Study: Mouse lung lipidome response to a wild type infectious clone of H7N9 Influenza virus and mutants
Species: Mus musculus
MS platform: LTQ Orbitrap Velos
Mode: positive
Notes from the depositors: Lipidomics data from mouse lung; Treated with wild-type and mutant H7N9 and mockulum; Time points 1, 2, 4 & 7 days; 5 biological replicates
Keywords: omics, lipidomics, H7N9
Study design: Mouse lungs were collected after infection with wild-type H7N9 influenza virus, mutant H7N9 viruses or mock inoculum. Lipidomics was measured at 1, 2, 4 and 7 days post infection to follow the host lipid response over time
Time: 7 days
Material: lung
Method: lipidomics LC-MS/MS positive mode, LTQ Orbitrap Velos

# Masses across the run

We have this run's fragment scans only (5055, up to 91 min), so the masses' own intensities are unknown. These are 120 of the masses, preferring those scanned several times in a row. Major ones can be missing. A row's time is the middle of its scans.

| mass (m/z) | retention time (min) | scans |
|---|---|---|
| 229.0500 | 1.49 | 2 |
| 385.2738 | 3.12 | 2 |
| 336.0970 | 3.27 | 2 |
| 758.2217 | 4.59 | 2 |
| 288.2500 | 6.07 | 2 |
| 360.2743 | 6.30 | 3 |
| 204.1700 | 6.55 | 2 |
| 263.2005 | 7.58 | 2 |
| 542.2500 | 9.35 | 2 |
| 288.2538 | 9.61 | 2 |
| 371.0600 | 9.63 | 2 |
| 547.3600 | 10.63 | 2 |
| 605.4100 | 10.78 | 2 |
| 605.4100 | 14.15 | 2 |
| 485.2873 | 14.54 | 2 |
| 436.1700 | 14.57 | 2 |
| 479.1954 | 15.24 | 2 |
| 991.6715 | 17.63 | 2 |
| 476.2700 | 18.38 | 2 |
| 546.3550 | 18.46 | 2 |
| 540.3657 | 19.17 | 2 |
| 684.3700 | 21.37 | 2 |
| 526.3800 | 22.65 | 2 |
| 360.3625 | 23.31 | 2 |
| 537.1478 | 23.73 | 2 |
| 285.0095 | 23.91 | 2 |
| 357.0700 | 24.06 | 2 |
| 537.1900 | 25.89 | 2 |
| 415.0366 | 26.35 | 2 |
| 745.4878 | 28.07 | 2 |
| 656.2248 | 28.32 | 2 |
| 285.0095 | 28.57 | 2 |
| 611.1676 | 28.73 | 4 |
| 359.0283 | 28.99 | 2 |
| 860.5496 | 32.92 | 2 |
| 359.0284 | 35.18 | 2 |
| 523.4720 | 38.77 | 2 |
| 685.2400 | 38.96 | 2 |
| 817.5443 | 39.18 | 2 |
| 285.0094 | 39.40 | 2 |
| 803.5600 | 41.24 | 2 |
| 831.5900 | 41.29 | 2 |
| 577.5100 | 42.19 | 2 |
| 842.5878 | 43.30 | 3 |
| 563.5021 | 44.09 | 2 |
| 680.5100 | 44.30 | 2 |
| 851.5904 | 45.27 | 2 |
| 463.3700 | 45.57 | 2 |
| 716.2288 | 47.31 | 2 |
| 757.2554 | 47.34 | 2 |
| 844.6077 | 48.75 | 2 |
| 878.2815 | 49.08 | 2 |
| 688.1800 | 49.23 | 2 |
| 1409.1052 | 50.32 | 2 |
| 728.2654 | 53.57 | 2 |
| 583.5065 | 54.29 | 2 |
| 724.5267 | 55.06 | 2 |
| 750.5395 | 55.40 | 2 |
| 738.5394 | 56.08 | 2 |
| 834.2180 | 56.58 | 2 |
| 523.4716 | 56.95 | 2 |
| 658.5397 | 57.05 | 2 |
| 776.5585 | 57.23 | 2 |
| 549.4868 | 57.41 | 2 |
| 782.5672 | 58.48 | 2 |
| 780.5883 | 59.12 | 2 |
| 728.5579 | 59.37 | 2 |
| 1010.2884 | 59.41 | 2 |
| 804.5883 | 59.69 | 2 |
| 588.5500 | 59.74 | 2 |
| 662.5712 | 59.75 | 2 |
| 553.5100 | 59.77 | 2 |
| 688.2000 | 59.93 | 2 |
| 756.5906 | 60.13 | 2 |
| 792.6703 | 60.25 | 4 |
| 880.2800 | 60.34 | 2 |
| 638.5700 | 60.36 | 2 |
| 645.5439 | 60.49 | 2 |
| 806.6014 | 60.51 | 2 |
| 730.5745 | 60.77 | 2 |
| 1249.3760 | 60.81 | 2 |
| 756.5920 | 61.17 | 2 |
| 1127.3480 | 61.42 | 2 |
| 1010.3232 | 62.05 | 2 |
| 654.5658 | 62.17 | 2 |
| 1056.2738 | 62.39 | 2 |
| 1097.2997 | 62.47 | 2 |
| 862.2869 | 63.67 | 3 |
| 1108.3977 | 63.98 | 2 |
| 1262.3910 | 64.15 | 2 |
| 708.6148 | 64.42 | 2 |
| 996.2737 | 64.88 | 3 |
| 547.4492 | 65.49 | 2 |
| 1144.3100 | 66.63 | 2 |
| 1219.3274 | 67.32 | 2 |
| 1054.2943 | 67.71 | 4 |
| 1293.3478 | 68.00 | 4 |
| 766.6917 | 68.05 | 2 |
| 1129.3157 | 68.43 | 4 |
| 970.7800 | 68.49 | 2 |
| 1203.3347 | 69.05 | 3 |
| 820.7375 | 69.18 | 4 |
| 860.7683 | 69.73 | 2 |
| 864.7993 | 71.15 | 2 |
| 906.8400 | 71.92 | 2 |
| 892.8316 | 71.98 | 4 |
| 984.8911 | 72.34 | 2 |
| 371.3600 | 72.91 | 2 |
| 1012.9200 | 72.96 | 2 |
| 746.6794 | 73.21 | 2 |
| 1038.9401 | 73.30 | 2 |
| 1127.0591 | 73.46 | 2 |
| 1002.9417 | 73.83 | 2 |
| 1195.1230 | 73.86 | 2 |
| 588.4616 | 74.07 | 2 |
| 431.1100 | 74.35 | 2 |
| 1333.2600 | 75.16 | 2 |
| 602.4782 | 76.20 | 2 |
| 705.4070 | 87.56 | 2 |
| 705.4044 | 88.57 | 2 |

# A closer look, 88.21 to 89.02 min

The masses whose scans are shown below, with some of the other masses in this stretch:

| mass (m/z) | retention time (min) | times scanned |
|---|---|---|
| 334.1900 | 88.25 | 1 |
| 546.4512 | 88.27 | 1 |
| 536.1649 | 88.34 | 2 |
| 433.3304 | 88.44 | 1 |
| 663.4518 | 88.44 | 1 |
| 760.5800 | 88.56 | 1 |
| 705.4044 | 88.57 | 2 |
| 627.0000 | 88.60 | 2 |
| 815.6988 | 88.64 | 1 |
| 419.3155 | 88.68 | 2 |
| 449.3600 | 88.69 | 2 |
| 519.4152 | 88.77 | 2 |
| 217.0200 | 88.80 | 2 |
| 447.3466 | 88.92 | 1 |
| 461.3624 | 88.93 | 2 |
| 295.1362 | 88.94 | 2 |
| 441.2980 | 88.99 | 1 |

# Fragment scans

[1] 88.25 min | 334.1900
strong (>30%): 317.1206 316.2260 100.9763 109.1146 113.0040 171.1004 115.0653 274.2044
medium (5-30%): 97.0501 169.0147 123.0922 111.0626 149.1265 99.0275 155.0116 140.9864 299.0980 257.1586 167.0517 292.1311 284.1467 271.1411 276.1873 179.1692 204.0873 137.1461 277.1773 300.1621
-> Small ions: 123.0922 C7H11N2+, 97.0501 C3H5N4+.

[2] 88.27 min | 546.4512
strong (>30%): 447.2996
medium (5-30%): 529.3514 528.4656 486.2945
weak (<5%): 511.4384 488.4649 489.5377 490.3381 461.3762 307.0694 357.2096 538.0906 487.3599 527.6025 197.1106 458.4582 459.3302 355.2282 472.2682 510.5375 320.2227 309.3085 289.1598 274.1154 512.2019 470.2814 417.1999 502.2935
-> Ion formula probably C34H60NO4+. This scan alone may not settle the call. Much of the strong signal is not assigned to this ion.

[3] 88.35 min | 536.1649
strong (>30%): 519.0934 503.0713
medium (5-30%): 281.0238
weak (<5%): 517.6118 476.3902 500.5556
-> Reads as siloxane background ion. This scan alone may not settle the call. Confidence 0.93.

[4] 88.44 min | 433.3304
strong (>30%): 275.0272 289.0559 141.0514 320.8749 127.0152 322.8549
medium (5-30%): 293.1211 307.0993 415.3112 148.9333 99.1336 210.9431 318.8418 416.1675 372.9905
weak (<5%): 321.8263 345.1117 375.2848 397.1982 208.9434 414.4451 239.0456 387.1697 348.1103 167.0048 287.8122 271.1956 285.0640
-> Ion formula probably C27H45O4+. This scan alone may not settle the call. Much of the strong signal is not assigned to this ion.

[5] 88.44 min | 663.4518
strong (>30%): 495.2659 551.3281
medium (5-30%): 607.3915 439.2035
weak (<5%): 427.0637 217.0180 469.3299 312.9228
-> [M+H]+ of C42H63O4P, probably Tris(2,4-di-tert-butylphenyl)phosphate, CC(C)(C)c1ccc(OP(=O)(Oc2ccc(C(C)(C)C)cc2C(C)(C)C)Oc2ccc(C(C)(C)C)cc2C(C)(C)C)c(C(C)(C)C)c1. Confidence 0.80. Class: Organic phosphoric acids and derivatives.
Peaks:
- 607.3915 C38H56O4P+ (C4H8 lost)
- 551.3281 C34H48O4P+ (C8H16 lost)
- 495.2659 C30H40O4P+ (C12H24 lost)
- 439.2035 C26H32O4P+
Possible structures for C42H63O4P [M+H]+ (probability):
- Tris(2,4-di-tert-butylphenyl)phosphate, CC(C)(C)c1ccc(OP(=O)(Oc2ccc(C(C)(C)C)cc2C(C)(C)C)Oc2ccc(C(C)(C)C)cc2C(C)(C)C)c(C(C)(C)C)c1, p=0.80
- tris(3,5-ditert-butylphenyl) phosphate, CC(C)(C)c1cc(OP(=O)(Oc2cc(C(C)(C)C)cc(C(C)(C)C)c2)Oc2cc(C(C)(C)C)cc(C(C)(C)C)c2)cc(C(C)(C)C)c1, p=0.04
- not listed, p=0.16

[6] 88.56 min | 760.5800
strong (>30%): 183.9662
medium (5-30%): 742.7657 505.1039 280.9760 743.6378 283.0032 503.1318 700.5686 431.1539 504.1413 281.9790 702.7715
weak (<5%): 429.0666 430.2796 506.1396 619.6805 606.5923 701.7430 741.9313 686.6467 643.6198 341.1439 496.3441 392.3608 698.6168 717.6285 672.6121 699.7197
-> Ion formula probably C42H83NO8P+. This scan alone may not settle the call. Much of the strong signal is not assigned to this ion.

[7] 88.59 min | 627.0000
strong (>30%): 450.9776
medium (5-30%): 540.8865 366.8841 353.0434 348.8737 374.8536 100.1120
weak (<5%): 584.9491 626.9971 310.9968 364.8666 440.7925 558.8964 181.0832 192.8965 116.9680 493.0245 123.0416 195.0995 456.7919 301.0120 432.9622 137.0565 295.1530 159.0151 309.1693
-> Reads as inorganic or metal-containing ion. Confidence 0.80.

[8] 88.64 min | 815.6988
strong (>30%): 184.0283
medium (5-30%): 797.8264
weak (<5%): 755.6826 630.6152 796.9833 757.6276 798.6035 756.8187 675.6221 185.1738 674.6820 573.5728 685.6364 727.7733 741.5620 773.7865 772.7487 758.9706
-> Probably SM 42:1;O2, C47H96N2O6P, as [M]+. Confidence 0.73.
Peaks:
- 755.6826 C45H92N2O4P+ (C2H4O2 lost)
- 184.0283 C8H9O3P+•

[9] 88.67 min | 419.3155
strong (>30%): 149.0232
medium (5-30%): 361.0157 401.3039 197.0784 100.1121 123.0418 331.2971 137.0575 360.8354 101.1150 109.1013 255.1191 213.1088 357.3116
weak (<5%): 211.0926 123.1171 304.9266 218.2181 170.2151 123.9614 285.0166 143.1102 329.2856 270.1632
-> Ion formula probably C26H43O4+. Confidence 0.76.
Peaks:
- 401.3039 C26H41O3+ (H2O lost)
- 149.0232 C8H5O3+
- 123.1171 C9H15+
- 109.1013 C8H13+

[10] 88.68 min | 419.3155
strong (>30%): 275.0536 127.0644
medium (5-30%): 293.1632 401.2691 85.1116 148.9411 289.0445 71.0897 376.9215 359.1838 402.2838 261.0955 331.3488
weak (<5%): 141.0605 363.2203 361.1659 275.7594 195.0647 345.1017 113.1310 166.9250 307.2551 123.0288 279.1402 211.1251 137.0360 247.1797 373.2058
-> Ion formula probably C26H43O4+. This scan alone may not settle the call. Much of the strong signal is not assigned to this ion.

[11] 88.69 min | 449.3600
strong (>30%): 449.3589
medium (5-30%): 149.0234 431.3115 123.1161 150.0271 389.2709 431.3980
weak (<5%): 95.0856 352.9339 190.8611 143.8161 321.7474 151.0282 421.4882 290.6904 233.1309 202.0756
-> Small ions: 123.1161 C9H15+, 95.0856 C7H11+.

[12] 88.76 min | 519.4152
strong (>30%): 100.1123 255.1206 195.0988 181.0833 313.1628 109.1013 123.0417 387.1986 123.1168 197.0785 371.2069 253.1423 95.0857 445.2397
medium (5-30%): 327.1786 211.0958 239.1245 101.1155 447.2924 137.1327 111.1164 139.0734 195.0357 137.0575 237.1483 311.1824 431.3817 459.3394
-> Small ions: 137.1327 C10H17+, 123.1168 C9H15+, 111.1164 C8H15+, 109.1013 C8H13+, 100.1123 C6H14N+, 95.0857 C7H11+.

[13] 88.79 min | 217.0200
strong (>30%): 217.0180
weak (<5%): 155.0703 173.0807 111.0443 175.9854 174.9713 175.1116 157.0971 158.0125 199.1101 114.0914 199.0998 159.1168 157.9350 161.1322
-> No confident match or formula.

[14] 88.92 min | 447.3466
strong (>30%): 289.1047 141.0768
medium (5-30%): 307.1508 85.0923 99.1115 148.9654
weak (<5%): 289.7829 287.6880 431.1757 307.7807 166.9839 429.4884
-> Ion formula probably C28H47O4+. This scan alone may not settle the call. Much of the strong signal is not assigned to this ion.

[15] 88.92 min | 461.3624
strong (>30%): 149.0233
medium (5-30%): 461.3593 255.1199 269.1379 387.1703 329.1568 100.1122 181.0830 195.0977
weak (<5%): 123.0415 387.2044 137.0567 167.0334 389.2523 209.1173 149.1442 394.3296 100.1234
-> C29H49O4+; most likely C29H48O4 as [M+H]+. No structure assigned. This scan alone may not settle the call. Confidence 0.86.
Peaks:
- 461.3593 precursor
- 149.0233 C8H5O3+
Possible structures for C29H48O4 [M+H]+ (probability):
- 1-O-decyl 2-O-undecyl benzene-1,2-dicarboxylate, CCCCCCCCCCCOC(=O)c1ccccc1C(=O)OCCCCCCCCCC, p=0.13
- 2-henicosoxycarbonylbenzoic acid, CCCCCCCCCCCCCCCCCCCCCOC(=O)c1ccccc1C(=O)O, p=0.08
- not listed, p=0.79

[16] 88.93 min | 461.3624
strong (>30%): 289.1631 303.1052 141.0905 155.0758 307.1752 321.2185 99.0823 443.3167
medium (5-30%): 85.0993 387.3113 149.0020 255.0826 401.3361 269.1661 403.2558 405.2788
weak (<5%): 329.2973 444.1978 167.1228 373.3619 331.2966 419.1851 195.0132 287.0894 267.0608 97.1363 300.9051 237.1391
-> Ion formula probably C29H49O4+. This scan alone may not settle the call. Much of the strong signal is not assigned to this ion.

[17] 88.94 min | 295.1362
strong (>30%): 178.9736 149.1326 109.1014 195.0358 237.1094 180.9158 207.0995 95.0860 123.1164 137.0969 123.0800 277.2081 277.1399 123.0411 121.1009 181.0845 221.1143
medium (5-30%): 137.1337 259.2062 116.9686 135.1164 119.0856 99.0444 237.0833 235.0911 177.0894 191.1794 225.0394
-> Small ions: 149.1326 C11H17+, 137.0969 C9H13O+, 135.1164 C10H15+, 123.1164 C9H15+, 121.1009 C9H13+, 119.0856 C9H11+, 109.1014 C8H13+, 99.0444 C5H7O2+, 95.0860 C7H11+.

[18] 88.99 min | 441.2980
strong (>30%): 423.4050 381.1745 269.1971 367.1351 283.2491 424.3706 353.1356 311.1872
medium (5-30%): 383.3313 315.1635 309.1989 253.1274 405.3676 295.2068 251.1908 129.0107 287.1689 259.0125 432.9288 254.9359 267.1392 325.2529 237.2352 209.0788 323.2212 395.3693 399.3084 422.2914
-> Ion formula probably C26H42NaO4+. Another ion of the same compound would help confirm this.

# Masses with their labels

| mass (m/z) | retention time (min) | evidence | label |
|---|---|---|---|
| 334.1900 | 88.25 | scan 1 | unassigned |
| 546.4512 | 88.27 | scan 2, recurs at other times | tentatively C34H60NO4+ (the spectrum may be mixed) (perhaps background, or a peak's tail) |
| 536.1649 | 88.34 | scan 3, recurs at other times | probably a siloxane background ion (perhaps background, or a peak's tail) |
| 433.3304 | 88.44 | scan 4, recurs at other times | tentatively C27H45O4+ (the spectrum may be mixed) (perhaps background, or a peak's tail) |
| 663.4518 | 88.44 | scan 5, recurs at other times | likely Tris(2,4-di-tert-butylphenyl)phosphate, C42H63O4P [M+H]+, usually a lab contaminant (perhaps background, or a peak's tail) |
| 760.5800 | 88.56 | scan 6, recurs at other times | tentatively C42H83NO8P+ (the spectrum may be mixed) (perhaps background, or a peak's tail) |
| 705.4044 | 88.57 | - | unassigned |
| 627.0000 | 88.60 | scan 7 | probably an inorganic or metal-containing ion |
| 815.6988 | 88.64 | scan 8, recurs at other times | likely SM 42:1;O2, C47H96N2O6P [M]+ (perhaps background, or a peak's tail) |
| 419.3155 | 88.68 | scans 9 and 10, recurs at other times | tentatively C26H43O4+ (perhaps background, or a peak's tail) |
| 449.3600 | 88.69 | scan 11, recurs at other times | unassigned (perhaps background, or a peak's tail) |
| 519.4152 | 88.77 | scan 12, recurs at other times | unassigned (perhaps background, or a peak's tail) |
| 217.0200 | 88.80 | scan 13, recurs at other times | unassigned (perhaps background, or a peak's tail) |
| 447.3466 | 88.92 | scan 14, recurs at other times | tentatively C28H47O4+ (the spectrum may be mixed) (perhaps background, or a peak's tail) |
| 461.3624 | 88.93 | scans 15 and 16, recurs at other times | probably C29H48O4 [M+H]+ (perhaps background, or a peak's tail) |
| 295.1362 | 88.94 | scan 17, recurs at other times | unassigned (perhaps background, or a peak's tail) |
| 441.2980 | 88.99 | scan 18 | tentatively C26H42NaO4+ |